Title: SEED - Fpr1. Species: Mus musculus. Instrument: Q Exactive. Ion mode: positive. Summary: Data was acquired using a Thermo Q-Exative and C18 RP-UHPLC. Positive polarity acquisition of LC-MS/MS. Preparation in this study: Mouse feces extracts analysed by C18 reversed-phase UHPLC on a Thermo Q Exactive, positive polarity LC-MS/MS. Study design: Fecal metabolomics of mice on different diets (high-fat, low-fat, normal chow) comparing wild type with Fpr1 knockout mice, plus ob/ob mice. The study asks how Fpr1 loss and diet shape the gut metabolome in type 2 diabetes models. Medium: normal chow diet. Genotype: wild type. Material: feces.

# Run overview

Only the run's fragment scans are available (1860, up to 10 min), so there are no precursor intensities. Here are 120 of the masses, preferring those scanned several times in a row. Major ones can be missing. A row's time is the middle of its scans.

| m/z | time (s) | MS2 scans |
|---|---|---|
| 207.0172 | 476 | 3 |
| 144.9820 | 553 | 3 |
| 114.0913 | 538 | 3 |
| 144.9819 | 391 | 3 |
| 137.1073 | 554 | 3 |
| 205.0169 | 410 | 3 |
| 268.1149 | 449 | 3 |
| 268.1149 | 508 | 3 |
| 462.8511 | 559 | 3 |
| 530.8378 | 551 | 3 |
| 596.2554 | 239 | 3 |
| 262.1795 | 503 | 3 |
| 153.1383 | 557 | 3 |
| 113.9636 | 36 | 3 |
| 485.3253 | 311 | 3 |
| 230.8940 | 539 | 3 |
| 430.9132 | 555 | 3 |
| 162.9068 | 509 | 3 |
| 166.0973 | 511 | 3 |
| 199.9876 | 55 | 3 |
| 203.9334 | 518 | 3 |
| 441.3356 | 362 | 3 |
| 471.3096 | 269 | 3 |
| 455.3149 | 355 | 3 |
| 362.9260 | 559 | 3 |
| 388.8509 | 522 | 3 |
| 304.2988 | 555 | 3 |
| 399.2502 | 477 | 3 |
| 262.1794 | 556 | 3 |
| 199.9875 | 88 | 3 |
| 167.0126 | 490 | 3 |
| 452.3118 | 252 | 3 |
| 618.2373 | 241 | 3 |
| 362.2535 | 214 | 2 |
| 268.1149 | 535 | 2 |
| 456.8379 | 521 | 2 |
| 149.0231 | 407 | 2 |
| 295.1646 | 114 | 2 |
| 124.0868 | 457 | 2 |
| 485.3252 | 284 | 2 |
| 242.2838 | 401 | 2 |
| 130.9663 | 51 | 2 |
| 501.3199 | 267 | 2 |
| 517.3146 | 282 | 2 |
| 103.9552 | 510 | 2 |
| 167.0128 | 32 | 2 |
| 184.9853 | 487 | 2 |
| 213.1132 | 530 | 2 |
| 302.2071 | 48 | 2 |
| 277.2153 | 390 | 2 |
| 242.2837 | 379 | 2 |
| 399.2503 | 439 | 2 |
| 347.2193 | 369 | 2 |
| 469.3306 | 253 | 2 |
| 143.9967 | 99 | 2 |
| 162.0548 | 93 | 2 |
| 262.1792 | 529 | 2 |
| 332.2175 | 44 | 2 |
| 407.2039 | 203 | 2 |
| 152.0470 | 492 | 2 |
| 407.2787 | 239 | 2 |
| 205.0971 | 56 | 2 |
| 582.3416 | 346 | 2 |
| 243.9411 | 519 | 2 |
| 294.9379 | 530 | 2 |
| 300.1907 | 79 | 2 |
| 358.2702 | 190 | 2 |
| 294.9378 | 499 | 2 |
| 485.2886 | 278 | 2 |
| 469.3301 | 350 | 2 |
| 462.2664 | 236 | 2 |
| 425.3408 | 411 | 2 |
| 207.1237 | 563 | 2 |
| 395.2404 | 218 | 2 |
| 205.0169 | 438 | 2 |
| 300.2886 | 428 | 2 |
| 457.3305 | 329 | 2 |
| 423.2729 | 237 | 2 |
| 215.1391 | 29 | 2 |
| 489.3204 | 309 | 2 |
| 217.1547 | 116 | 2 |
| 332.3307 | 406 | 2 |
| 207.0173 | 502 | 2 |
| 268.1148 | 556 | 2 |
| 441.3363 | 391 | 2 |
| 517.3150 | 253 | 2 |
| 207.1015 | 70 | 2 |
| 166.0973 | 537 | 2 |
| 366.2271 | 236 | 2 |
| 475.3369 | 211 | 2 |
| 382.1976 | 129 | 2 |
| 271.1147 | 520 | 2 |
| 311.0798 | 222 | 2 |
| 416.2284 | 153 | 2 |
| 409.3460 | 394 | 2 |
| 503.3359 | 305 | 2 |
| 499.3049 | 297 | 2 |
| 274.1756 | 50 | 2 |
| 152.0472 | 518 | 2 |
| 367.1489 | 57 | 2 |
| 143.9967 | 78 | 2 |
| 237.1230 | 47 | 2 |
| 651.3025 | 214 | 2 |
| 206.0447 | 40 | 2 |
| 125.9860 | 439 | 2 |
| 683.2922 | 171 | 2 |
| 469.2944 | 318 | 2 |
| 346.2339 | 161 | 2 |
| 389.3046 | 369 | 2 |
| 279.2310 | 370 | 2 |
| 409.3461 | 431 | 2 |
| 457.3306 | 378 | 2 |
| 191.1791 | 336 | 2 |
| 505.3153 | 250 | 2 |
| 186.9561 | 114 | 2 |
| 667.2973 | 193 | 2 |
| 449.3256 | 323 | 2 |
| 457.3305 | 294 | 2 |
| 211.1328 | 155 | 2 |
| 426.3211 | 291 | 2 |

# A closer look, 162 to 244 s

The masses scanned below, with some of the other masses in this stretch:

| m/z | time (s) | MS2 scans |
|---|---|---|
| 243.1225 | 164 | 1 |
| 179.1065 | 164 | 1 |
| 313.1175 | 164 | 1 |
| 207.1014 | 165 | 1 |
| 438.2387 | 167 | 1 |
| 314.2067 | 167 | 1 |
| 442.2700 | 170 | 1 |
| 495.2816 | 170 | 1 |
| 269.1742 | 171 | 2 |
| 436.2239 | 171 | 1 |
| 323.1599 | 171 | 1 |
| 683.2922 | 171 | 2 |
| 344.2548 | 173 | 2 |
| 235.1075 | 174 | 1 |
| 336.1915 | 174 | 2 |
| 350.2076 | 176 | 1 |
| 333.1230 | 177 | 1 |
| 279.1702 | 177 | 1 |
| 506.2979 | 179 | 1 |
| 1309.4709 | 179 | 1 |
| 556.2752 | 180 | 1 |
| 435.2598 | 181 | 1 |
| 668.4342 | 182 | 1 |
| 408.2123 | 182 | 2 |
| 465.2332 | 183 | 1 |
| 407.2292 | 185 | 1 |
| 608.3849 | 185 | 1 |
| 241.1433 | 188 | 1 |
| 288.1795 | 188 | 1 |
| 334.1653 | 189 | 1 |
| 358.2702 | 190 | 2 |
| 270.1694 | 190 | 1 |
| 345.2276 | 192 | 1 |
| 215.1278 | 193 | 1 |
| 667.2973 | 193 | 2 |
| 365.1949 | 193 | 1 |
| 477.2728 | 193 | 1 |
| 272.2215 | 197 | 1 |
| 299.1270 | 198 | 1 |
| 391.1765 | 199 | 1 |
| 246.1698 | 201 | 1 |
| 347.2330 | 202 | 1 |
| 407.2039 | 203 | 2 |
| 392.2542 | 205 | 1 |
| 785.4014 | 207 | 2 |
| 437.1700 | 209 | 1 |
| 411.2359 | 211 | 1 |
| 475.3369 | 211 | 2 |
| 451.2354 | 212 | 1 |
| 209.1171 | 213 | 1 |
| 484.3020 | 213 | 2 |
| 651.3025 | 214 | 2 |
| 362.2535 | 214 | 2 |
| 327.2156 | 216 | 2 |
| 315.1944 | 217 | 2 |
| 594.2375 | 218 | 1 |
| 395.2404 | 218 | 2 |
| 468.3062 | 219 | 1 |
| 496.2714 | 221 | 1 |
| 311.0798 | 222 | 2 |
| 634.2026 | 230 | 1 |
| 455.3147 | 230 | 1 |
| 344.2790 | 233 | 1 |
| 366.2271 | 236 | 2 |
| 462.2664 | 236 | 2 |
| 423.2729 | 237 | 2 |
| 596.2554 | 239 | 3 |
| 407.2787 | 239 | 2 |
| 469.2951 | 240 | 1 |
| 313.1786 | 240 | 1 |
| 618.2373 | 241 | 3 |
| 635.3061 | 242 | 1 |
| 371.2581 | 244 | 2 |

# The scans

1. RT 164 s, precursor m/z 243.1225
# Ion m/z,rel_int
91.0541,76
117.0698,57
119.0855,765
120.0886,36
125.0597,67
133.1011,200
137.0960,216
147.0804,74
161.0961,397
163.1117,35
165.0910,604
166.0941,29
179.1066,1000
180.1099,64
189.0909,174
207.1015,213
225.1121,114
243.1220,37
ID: C12H19O5+; most likely C12H18O5 as [M+H]+. No structure assigned. Confidence 0.89.
Peak formulas, by exact mass: 243.1220 = precursor; 225.1121 = C12H17O4+; 207.1015 = C12H15O3+; 189.0909 = C12H13O2+; 179.1066 = C11H15O2+; 165.0910 = C10H13O2+; 161.0961 = C11H13O+; 147.0804 = C10H11O+; 137.0960 = C9H13O+; 133.1011 = C10H13+; 125.0597 = C7H9O2+; 119.0855 = C9H11+; 117.0698 = C9H9+; 91.0541 = C7H7+

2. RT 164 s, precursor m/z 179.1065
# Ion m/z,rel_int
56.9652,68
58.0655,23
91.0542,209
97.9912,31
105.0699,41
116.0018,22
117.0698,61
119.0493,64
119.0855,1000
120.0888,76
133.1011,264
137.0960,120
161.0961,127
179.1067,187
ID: Ion formula C11H15O2+; adduct and structure open. Confidence 1.00.
Peak formulas, by exact mass: 179.1067 = precursor; 161.0961 = C11H13O+; 137.0960 = C9H13O+; 133.1011 = C10H13+; 119.0855 = C9H11+; 119.0493 = C8H7O+; 117.0698 = C9H9+; 105.0699 = C8H9+; 91.0542 = C7H7+

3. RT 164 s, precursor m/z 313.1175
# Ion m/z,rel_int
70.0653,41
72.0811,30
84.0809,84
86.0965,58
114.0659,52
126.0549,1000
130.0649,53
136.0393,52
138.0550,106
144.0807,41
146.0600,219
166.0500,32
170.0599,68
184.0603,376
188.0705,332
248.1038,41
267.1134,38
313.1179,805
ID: Ion formula C17H17N2O4+; adduct and structure open. Confidence 1.00.
Peak formulas, by exact mass: 313.1179 = precursor; 188.0705 = C11H10NO2+; 184.0603 = C8H10NO4+; 170.0599 = C11H8NO+; 146.0600 = C9H8NO+; 144.0807 = C10H10N+; 138.0550 = C7H8NO2+; 136.0393 = C7H6NO2+; 130.0649 = C9H8N+; 126.0549 = C6H8NO2+; 84.0809 = C5H10N+; 70.0653 = C4H8N+

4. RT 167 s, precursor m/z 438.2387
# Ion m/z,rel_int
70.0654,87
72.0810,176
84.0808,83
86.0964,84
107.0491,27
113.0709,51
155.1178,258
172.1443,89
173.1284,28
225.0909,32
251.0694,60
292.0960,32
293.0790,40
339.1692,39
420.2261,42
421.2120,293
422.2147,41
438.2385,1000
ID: Level 3: C25H31N3O4 | [M+H]+ | Lunarine or isomer | O=C1CCC23C=CC(O)=NCCCCNCCCN=C(O)C=Cc4ccc(c2c4)OC3C1. (Organoheterocyclic compounds / Coumarans).
Peak formulas, by exact mass: 438.2385 = precursor; 421.2120 = C25H29N2O4+; 420.2261 = C25H30N3O3+; 339.1692 = C20H23N2O3+; 293.0790 = C16H11N3O3+•; 292.0960 = C18H14NO3+; 251.0694 = C16H11O3+; 225.0909 = C15H13O2+; 172.1443 = C8H18N3O+; 155.1178 = C8H15N2O+; 113.0709 = C5H9N2O+; 84.0808 = C5H10N+; 72.0810 = C4H10N+; 70.0654 = C4H8N+

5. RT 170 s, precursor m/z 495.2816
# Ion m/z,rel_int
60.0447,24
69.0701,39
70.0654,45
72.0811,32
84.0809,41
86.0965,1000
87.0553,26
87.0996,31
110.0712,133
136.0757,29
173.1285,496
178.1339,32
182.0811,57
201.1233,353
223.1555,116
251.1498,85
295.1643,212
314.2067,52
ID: C24H39N4O7+; most likely C24H38N4O7 as [M+H]+. No structure assigned. Confidence 0.99. Likely class: Polypeptides.
Chance of each structure for C24H38N4O7 [M+H]+: CCC(C)C(NC(=O)C(N)CO)C(=O)NC(C(=O)NC(Cc1ccc(O)cc1)C(=O)O)C(C)CC (in silico) (0.06); CCC(C)C(NC(=O)C(N)CO)C(=O)NC(CC(C)C)C(=O)NC(Cc1ccc(O)cc1)C(=O)O (in silico) (0.04); something else (0.90)
Peak formulas, by exact mass: 314.2067 = C15H28N3O4+; 295.1643 = C15H23N2O4+; 223.1555 = C11H19N4O+; 201.1233 = C9H17N2O3+; 182.0811 = C9H12NO3+; 173.1285 = C8H17N2O2+; 110.0712 = C5H8N3+; 86.0965 = C5H12N+; 84.0809 = C5H10N+; 70.0654 = C4H8N+

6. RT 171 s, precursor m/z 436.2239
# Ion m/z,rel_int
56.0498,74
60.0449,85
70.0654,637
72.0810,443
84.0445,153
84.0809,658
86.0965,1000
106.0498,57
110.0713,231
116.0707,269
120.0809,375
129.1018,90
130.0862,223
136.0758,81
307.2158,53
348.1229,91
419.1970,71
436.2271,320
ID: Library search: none. Formula candidates: C25H30N3O4+, score 0.15. Fragments with one fitting formula: 136.0758 C8H10NO+, 130.0862 C6H12NO2+, 120.0809 C8H10N+, 116.0707 C5H10NO2+, 110.0713 C5H8N3+, 106.0498 C3H8NO3+, 86.0965 C5H12N+, 84.0809 C5H10N+, 84.0445 C4H6NO+, 72.0810 C4H10N+, 70.0654 C4H8N+, 60.0449 C2H6NO+, 56.0498 C3H6N+. Often a marker: 120.0809 (phenylalanine immonium), 110.0713 (histidine immonium), 86.0965 (leucine or isoleucine immonium); isomers are possible.

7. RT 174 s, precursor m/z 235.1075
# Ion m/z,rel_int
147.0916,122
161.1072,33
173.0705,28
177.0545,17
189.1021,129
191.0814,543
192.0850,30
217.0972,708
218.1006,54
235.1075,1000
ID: Ion formula C12H15N2O3+; adduct and structure open. Confidence 1.00.
Peak formulas, by exact mass: 235.1075 = precursor; 217.0972 = C12H13N2O2+; 191.0814 = C10H11N2O2+; 189.1021 = C11H13N2O+; 161.1072 = C10H13N2+; 147.0916 = C9H11N2+

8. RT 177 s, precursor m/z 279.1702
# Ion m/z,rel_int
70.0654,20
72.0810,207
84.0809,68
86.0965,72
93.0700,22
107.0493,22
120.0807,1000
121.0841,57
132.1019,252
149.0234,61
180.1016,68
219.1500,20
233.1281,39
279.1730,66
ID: C15H23N2O3+; most likely C15H22N2O3 as [M+H]+. No structure assigned. Confidence 0.85. Likely class: Carboxylic acids and derivatives.
Peak formulas, by exact mass: 279.1730 = precursor; 180.1016 = C10H14NO2+; 149.0234 = C8H5O3+; 132.1019 = C6H14NO2+; 120.0807 = C8H10N+; 86.0965 = C5H12N+; 84.0809 = C5H10N+; 72.0810 = C4H10N+

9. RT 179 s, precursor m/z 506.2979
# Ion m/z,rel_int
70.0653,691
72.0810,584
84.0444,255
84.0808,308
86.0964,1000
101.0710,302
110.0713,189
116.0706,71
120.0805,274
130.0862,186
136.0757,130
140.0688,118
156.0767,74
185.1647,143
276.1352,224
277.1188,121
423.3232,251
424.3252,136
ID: C25H40N5O6+; most likely C25H39N5O6 as [M+H]+. No structure assigned. Confidence 0.91. Likely class: Polypeptides.
Chance of each structure for C25H39N5O6 [M+H]+: CCC(C)C(N)C(=O)NC(C(=O)NC(CCC(N)=O)C(=O)NC(Cc1ccccc1)C(=O)O)C(C)C (in silico) (0.15); something else (0.85)
Peak formulas, by exact mass: 277.1188 = C14H17N2O4+; 185.1647 = C10H21N2O+; 156.0767 = C6H10N3O2+; 140.0688 = C5H8N4O+•; 136.0757 = C8H10NO+; 130.0862 = C6H12NO2+; 120.0805 = C8H10N+; 116.0706 = C5H10NO2+; 110.0713 = C5H8N3+; 101.0710 = C4H9N2O+; 86.0964 = C5H12N+; 84.0808 = C5H10N+; 84.0444 = C4H6NO+; 72.0810 = C4H10N+; 70.0653 = C4H8N+

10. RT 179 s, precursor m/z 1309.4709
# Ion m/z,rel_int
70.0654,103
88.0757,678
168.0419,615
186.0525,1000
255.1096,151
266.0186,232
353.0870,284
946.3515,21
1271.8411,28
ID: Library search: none. No confident formula. Fragments with one fitting formula: 88.0757 C4H10NO+, 70.0654 C4H8N+.

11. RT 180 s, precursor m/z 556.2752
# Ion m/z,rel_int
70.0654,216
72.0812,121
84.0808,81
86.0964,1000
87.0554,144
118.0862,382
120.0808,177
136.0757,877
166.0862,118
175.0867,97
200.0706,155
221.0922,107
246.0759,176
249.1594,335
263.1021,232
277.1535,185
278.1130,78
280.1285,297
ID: C28H38N5O7+; most likely C28H37N5O7 as [M+H]+. No structure assigned. Confidence 0.98. Likely class: Polypeptides.
Chance of each structure for C28H37N5O7 [M+H]+: CCC(C)C(N)C(=O)NC(Cc1ccc(O)cc1)C(=O)NC(CC(N)=O)C(=O)NC(Cc1ccccc1)C(=O)O (in silico) (0.12); something else (0.88)
Peak formulas, by exact mass: 280.1285 = C13H18N3O4+; 278.1130 = C13H16N3O4+; 263.1021 = C13H15N2O4+; 249.1594 = C14H21N2O2+; 246.0759 = C13H12NO4+; 221.0922 = C11H13N2O3+; 200.0706 = C12H10NO2+; 175.0867 = C10H11N2O+; 166.0862 = C9H12NO2+; 136.0757 = C8H10NO+; 120.0808 = C8H10N+; 118.0862 = C5H12NO2+; 87.0554 = C3H7N2O+; 86.0964 = C5H12N+; 84.0808 = C5H10N+; 72.0812 = C4H10N+; 70.0654 = C4H8N+

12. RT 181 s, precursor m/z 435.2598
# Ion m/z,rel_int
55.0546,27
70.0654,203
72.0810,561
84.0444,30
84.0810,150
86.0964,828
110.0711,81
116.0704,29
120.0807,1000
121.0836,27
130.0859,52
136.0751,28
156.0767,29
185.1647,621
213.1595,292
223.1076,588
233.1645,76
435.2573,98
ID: C22H35N4O5+; most likely C22H34N4O5 as [M+H]+. No structure assigned. Confidence 0.99. Likely class: Polypeptides.
Chance of each structure for C22H34N4O5 [M+H]+: CC(C)CC(NC(=O)C(N)C(C)C)C(=O)NC(Cc1ccccc1)C(=O)NCC(=O)O (in silico) (0.12); CCC(C)C(NC(=O)C(N)C(C)C)C(=O)NC(Cc1ccccc1)C(=O)NCC(=O)O (in silico) (0.03); something else (0.85)
Peak formulas, by exact mass: 435.2573 = precursor; 233.1645 = C14H21N2O+; 223.1076 = C11H15N2O3+; 213.1595 = C11H21N2O2+; 185.1647 = C10H21N2O+; 130.0859 = C6H12NO2+; 120.0807 = C8H10N+; 110.0711 = C5H8N3+; 86.0964 = C5H12N+; 84.0810 = C5H10N+; 72.0810 = C4H10N+; 70.0654 = C4H8N+

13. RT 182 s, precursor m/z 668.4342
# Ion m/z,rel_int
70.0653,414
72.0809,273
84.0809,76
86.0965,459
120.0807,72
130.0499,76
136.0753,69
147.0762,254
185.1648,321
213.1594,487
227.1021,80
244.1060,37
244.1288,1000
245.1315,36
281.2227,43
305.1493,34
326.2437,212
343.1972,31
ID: Ion formula C32H58N7O8+; adduct and structure open. Confidence 0.93.
Peak formulas, by exact mass: 326.2437 = C17H32N3O3+; 281.2227 = C16H29N2O2+; 244.1288 = C10H18N3O4+; 227.1021 = C10H15N2O4+; 213.1594 = C11H21N2O2+; 185.1648 = C10H21N2O+; 147.0762 = C5H11N2O3+; 136.0753 = C8H10NO+; 130.0499 = C5H8NO3+; 120.0807 = C8H10N+; 86.0965 = C5H12N+; 84.0809 = C5H10N+; 72.0809 = C4H10N+; 70.0653 = C4H8N+

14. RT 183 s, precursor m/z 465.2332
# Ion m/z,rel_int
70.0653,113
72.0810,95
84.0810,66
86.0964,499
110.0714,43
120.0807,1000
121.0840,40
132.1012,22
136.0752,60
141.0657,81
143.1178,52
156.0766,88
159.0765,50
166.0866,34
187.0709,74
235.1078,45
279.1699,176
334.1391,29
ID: C22H33N4O7+; most likely C22H32N4O7 as [M+H]+. No structure assigned. Confidence 0.99. Likely class: Polypeptides.
Peak formulas, by exact mass: 279.1699 = C15H23N2O3+; 235.1078 = C12H15N2O3+; 187.0709 = C7H11N2O4+; 159.0765 = C6H11N2O3+; 156.0766 = C6H10N3O2+; 143.1178 = C7H15N2O+; 141.0657 = C6H9N2O2+; 136.0752 = C8H10NO+; 120.0807 = C8H10N+; 110.0714 = C5H8N3+; 86.0964 = C5H12N+; 84.0810 = C5H10N+; 72.0810 = C4H10N+; 70.0653 = C4H8N+

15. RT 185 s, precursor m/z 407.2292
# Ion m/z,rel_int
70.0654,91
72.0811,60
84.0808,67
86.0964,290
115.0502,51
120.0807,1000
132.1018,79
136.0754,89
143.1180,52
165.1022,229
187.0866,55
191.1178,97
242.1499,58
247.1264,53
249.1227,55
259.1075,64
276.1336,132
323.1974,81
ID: C20H31N4O5+; most likely C20H30N4O5 as [M+H]+. No structure assigned. Confidence 0.77.
Peak formulas, by exact mass: 323.1974 = C17H27N2O4+; 276.1336 = C14H18N3O3+; 259.1075 = C14H15N2O3+; 249.1227 = C13H17N2O3+; 242.1499 = C11H20N3O3+; 191.1178 = C11H15N2O+; 187.0866 = C11H11N2O+; 165.1022 = C9H13N2O+; 143.1180 = C7H15N2O+; 136.0754 = C8H10NO+; 132.1018 = C6H14NO2+; 120.0807 = C8H10N+; 115.0502 = C4H7N2O2+; 86.0964 = C5H12N+; 84.0808 = C5H10N+; 72.0811 = C4H10N+; 70.0654 = C4H8N+

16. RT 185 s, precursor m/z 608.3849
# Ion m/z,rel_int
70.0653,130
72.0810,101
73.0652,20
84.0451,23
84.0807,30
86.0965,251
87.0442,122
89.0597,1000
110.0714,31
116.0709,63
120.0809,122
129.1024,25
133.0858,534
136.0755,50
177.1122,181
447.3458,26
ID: Ion formula C26H58NO14+; adduct and structure open. Confidence 1.00. Likely class: Organooxygen compounds.
Peak formulas, by exact mass: 177.1122 = C8H17O4+; 133.0858 = C6H13O3+; 89.0597 = C4H9O2+; 87.0442 = C4H7O2+

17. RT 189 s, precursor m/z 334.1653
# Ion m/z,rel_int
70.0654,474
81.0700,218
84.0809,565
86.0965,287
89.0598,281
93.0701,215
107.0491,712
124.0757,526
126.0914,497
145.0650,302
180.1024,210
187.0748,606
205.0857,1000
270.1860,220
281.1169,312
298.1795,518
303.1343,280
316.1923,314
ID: Best ion formula, uncertain: C18H24NO5+. A better scan would help confirm this. Confidence 0.84.
Peak formulas, by exact mass: 281.1169 = C18H17O3+; 205.0857 = C12H13O3+; 187.0748 = C12H11O2+; 180.1024 = C10H14NO2+; 145.0650 = C10H9O+; 107.0491 = C7H7O+; 93.0701 = C7H9+; 81.0700 = C6H9+

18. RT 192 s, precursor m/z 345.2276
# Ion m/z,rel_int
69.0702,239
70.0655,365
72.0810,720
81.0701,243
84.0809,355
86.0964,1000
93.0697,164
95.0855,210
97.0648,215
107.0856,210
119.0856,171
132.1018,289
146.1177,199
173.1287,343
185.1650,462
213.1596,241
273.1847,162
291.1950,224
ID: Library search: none. Formula candidates: C19H29N4O2+, score 0.39. Fragments with one fitting formula: 173.1287 C8H17N2O2+, 146.1177 C7H16NO2+, 132.1018 C6H14NO2+, 119.0856 C9H11+, 107.0856 C8H11+, 97.0648 C6H9O+, 95.0855 C7H11+, 93.0697 C7H9+, 86.0964 C5H12N+, 84.0809 C5H10N+, 81.0701 C6H9+, 72.0810 C4H10N+, 70.0655 C4H8N+, 69.0702 C5H9+. Often a marker: 86.0964 (leucine or isoleucine immonium), 84.0809 (lysine or pipecolate immonium), 70.0655 (proline immonium); isomers are possible.

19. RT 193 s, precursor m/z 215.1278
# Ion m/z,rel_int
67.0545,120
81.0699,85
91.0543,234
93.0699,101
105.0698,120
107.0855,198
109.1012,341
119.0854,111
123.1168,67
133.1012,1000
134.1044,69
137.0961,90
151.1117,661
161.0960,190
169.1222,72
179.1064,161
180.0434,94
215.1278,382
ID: Tentatively the lipid FA 11:2;O2 (C11H18O4, [M+H]+). Confidence 0.64.
Peak formulas, by exact mass: 215.1278 = precursor; 179.1064 = C11H15O2+; 169.1222 = C10H17O2+; 161.0960 = C11H13O+; 151.1117 = C10H15O+; 137.0961 = C9H13O+; 133.1012 = C10H13+; 123.1168 = C9H15+; 119.0854 = C9H11+; 109.1012 = C8H13+; 107.0855 = C8H11+; 105.0698 = C8H9+; 93.0699 = C7H9+; 91.0543 = C7H7+; 81.0699 = C6H9+; 67.0545 = C5H7+

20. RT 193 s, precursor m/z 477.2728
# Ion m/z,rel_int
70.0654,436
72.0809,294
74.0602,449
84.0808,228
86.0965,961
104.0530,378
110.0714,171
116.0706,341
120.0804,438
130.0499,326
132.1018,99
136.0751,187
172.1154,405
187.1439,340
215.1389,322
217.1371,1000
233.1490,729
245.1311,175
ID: [M+H]+ of C21H40N4O6S; a weak lead is CCC(C)C(NC(=O)C(N)CCSC)C(=O)NC(C(=O)NC(CC(C)C)C(=O)O)C(C)O or something close to it. Confidence 0.52. Likely class: Carboxylic acids and derivatives.
Peak formulas, by exact mass: 245.1311 = C11H21N2O2S+; 233.1490 = C10H21N2O4+; 217.1371 = C10H21N2OS+; 215.1389 = C10H19N2O3+; 187.1439 = C9H19N2O2+; 172.1154 = C9H18NS+; 136.0751 = C8H10NO+; 132.1018 = C6H14NO2+; 130.0499 = C5H8NO3+; 120.0804 = C8H10N+; 116.0706 = C5H10NO2+; 110.0714 = C5H8N3+; 104.0530 = C4H10NS+; 86.0965 = C5H12N+; 84.0808 = C5H10N+; 74.0602 = C3H8NO+; 72.0809 = C4H10N+; 70.0654 = C4H8N+

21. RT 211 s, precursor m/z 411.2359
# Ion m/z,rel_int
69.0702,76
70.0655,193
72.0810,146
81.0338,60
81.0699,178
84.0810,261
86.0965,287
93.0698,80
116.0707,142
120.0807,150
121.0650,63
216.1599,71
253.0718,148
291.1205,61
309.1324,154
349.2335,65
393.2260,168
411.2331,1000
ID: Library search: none. Formula candidates: C21H32N4NaO3+, score 0.08. Losses from the precursor: H2O to 393.2260. Fragments with one fitting formula: 121.0650 C8H9O+, 120.0807 C8H10N+, 116.0707 C5H10NO2+, 93.0698 C7H9+, 86.0965 C5H12N+, 84.0810 C5H10N+, 81.0699 C6H9+, 81.0338 C5H5O+, 72.0810 C4H10N+, 70.0655 C4H8N+, 69.0702 C5H9+. Often a marker: 120.0807 (phenylalanine immonium), 86.0965 (leucine or isoleucine immonium), 84.0810 (lysine or pipecolate immonium); isomers are possible.

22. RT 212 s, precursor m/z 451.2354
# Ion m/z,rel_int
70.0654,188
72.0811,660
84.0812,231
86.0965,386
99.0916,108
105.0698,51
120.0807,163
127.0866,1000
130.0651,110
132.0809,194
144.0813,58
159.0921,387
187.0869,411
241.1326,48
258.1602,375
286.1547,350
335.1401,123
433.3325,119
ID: [M+H]+ of C25H30N4O4; a weak lead is CC(C)C(N)C(=O)NC(Cc1c[nH]c2ccccc12)C(=O)NC(Cc1ccccc1)C(=O)O or something close to it. Confidence 0.66. Likely class: Polypeptides.
Peak formulas, by exact mass: 335.1401 = C20H19N2O3+; 286.1547 = C16H20N3O2+; 258.1602 = C15H20N3O+; 241.1326 = C15H17N2O+; 187.0869 = C11H11N2O+; 159.0921 = C10H11N2+; 144.0813 = C10H10N+; 132.0809 = C9H10N+; 130.0651 = C9H8N+; 127.0866 = C6H11N2O+; 120.0807 = C8H10N+; 105.0698 = C8H9+; 99.0916 = C5H11N2+; 86.0965 = C5H12N+; 84.0812 = C5H10N+; 72.0811 = C4H10N+; 70.0654 = C4H8N+

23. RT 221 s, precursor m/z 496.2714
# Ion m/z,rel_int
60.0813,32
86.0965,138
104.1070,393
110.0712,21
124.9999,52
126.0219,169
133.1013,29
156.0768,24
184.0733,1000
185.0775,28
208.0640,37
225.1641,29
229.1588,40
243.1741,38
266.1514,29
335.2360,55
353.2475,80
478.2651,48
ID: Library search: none. No confident formula. Fragments with one fitting formula: 104.1070 C5H14NO+, 86.0965 C5H12N+. Often a marker: 104.1070 (choline); isomers are possible.

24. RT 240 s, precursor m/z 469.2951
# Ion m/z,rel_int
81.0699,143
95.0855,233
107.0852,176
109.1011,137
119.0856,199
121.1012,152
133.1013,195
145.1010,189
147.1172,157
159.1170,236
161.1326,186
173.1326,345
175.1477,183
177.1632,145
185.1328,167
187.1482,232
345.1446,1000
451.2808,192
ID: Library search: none. No confident formula. Fragments with one fitting formula: 173.1326 C13H17+, 161.1326 C12H17+, 159.1170 C12H15+, 147.1172 C11H15+, 145.1010 C11H13+, 133.1013 C10H13+, 121.1012 C9H13+, 119.0856 C9H11+, 109.1011 C8H13+, 107.0852 C8H11+, 95.0855 C7H11+, 81.0699 C6H9+.

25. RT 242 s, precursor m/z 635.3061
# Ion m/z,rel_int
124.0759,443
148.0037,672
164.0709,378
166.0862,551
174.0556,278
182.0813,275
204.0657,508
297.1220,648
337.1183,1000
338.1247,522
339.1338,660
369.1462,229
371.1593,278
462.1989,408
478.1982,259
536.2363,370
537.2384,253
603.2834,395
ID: C34H43N4O8+; most likely C34H42N4O8 as [M+H]+. No structure assigned. Confidence 0.86. Likely class: Tetrapyrroles and derivatives.
Chance of each structure for C34H42N4O8 [M+H]+: CCC1=C(C)C(Cc2[nH]c(C3c4[nH]c(CC5NC(=O)C(C)=C5CCO)c(C)c4C(=O)C3C(=O)OC)c(CCC(=O)O)c2C)NC1=O (in silico) (0.12); something else (0.88)
Peak formulas, by exact mass: 603.2834 = C33H39N4O7+; 537.2384 = C33H33N2O5+; 478.1982 = C26H28N3O6+; 462.1989 = C23H30N2O8+•; 371.1593 = C20H23N2O5+; 369.1462 = C23H19N3O2+•; 339.1338 = C19H19N2O4+; 338.1247 = C16H20NO7+; 337.1183 = C19H17N2O4+; 297.1220 = C17H17N2O3+; 204.0657 = C11H10NO3+; 182.0813 = C9H12NO3+; 174.0556 = C10H8NO2+; 166.0862 = C9H12NO2+; 164.0709 = C9H10NO2+; 124.0759 = C7H10NO+

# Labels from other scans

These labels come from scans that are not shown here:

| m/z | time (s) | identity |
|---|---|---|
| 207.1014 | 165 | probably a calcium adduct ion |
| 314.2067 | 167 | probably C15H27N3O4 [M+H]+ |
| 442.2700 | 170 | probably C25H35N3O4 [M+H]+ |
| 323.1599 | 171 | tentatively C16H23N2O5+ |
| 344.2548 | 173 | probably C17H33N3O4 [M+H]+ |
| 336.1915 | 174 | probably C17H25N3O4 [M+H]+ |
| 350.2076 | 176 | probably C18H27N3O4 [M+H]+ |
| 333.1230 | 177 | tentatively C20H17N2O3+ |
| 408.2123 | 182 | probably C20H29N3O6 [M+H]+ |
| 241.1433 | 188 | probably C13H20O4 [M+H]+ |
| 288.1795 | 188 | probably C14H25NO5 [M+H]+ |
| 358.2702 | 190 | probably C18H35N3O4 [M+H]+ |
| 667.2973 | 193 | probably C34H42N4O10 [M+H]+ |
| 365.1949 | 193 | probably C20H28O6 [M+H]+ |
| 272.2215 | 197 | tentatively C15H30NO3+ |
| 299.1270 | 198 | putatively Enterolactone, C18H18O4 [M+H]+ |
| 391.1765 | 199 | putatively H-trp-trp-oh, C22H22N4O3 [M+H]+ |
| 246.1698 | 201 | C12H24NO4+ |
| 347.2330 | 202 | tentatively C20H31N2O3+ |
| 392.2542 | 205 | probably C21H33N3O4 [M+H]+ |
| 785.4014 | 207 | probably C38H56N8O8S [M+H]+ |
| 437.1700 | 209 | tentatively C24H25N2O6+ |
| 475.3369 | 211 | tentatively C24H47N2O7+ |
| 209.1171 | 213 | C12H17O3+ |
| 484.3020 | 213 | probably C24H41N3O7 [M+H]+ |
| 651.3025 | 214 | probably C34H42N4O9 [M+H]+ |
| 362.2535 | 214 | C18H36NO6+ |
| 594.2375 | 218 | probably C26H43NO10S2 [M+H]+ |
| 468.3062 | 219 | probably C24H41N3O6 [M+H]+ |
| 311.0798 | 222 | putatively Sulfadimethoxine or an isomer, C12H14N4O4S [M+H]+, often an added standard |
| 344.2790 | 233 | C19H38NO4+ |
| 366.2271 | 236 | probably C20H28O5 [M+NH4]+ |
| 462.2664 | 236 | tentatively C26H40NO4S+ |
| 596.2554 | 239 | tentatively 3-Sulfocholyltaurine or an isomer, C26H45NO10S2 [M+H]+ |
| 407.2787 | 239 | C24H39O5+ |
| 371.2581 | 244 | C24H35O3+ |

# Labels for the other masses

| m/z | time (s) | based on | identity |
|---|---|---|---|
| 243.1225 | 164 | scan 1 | probably C12H18O5 [M+H]+ |
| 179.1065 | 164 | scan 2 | C11H15O2+ |
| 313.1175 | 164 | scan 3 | C17H17N2O4+ |
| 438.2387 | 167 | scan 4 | tentatively Lunarine or an isomer, C25H31N3O4 [M+H]+ |
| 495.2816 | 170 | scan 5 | probably C24H38N4O7 [M+H]+ |
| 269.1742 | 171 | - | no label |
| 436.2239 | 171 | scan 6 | no label |
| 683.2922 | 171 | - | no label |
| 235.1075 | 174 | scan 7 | C12H15N2O3+ |
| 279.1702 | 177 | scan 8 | probably C15H22N2O3 [M+H]+ |
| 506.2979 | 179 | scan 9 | probably C25H39N5O6 [M+H]+ |
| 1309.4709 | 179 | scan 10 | no label |
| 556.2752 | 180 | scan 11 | probably C28H37N5O7 [M+H]+ |
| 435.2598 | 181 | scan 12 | probably C22H34N4O5 [M+H]+ |
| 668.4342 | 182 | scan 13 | C32H58N7O8+ |
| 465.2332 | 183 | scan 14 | probably C22H32N4O7 [M+H]+ |
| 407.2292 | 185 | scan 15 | probably C20H30N4O5 [M+H]+ |
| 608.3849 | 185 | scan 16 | C26H58NO14+ |
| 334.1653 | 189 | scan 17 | tentatively C18H24NO5+ |
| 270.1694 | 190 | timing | probably [M+H-H2O]+ of the molecule that gives 288.1795 (C14H25NO5) |
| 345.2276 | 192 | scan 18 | no label |
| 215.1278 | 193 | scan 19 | tentatively FA 11:2;O2, C11H18O4 [M+H]+ |
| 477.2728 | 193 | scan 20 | tentatively CCC(C)C(NC(=O)C(N)CCSC)C(=O)NC(C(=O)NC(CC(C)C)C(=O)O)C(C)O or an isomer, C21H40N4O6S [M+H]+ |
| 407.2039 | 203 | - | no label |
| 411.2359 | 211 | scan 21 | no label |
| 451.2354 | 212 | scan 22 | tentatively CC(C)C(N)C(=O)NC(Cc1c[nH]c2ccccc12)C(=O)NC(Cc1ccccc1)C(=O)O or an isomer, C25H30N4O4 [M+H]+ |
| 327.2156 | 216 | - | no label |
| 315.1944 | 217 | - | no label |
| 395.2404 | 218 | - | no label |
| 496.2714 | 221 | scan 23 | no label |
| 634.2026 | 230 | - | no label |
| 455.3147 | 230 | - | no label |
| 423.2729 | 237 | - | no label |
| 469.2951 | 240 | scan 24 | no label |
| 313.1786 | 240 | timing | probably [M+H-2H2O]+ of the molecule that gives 366.2271 (C20H28O5) |
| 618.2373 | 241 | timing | probably [M+Na]+ of the molecule that gives 596.2554 (tentatively 3-Sulfocholyltaurine or an isomer) |
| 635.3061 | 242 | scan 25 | probably C34H42N4O8 [M+H]+ |

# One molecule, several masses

- At 188 s, 2 masses probably come from one molecule, C14H25NO5: 288.1795 [M+H]+ and 270.1694 [M+H-H2O]+.
- At 236 s, 2 masses probably come from one molecule, C20H28O5: 366.2271 [M+NH4]+ and 313.1786 [M+H-2H2O]+.
- At 239 s, 2 masses probably come from one molecule, tentatively 3-Sulfocholyltaurine or an isomer (C26H45NO10S2): 596.2554 [M+H]+ and 618.2373 [M+Na]+.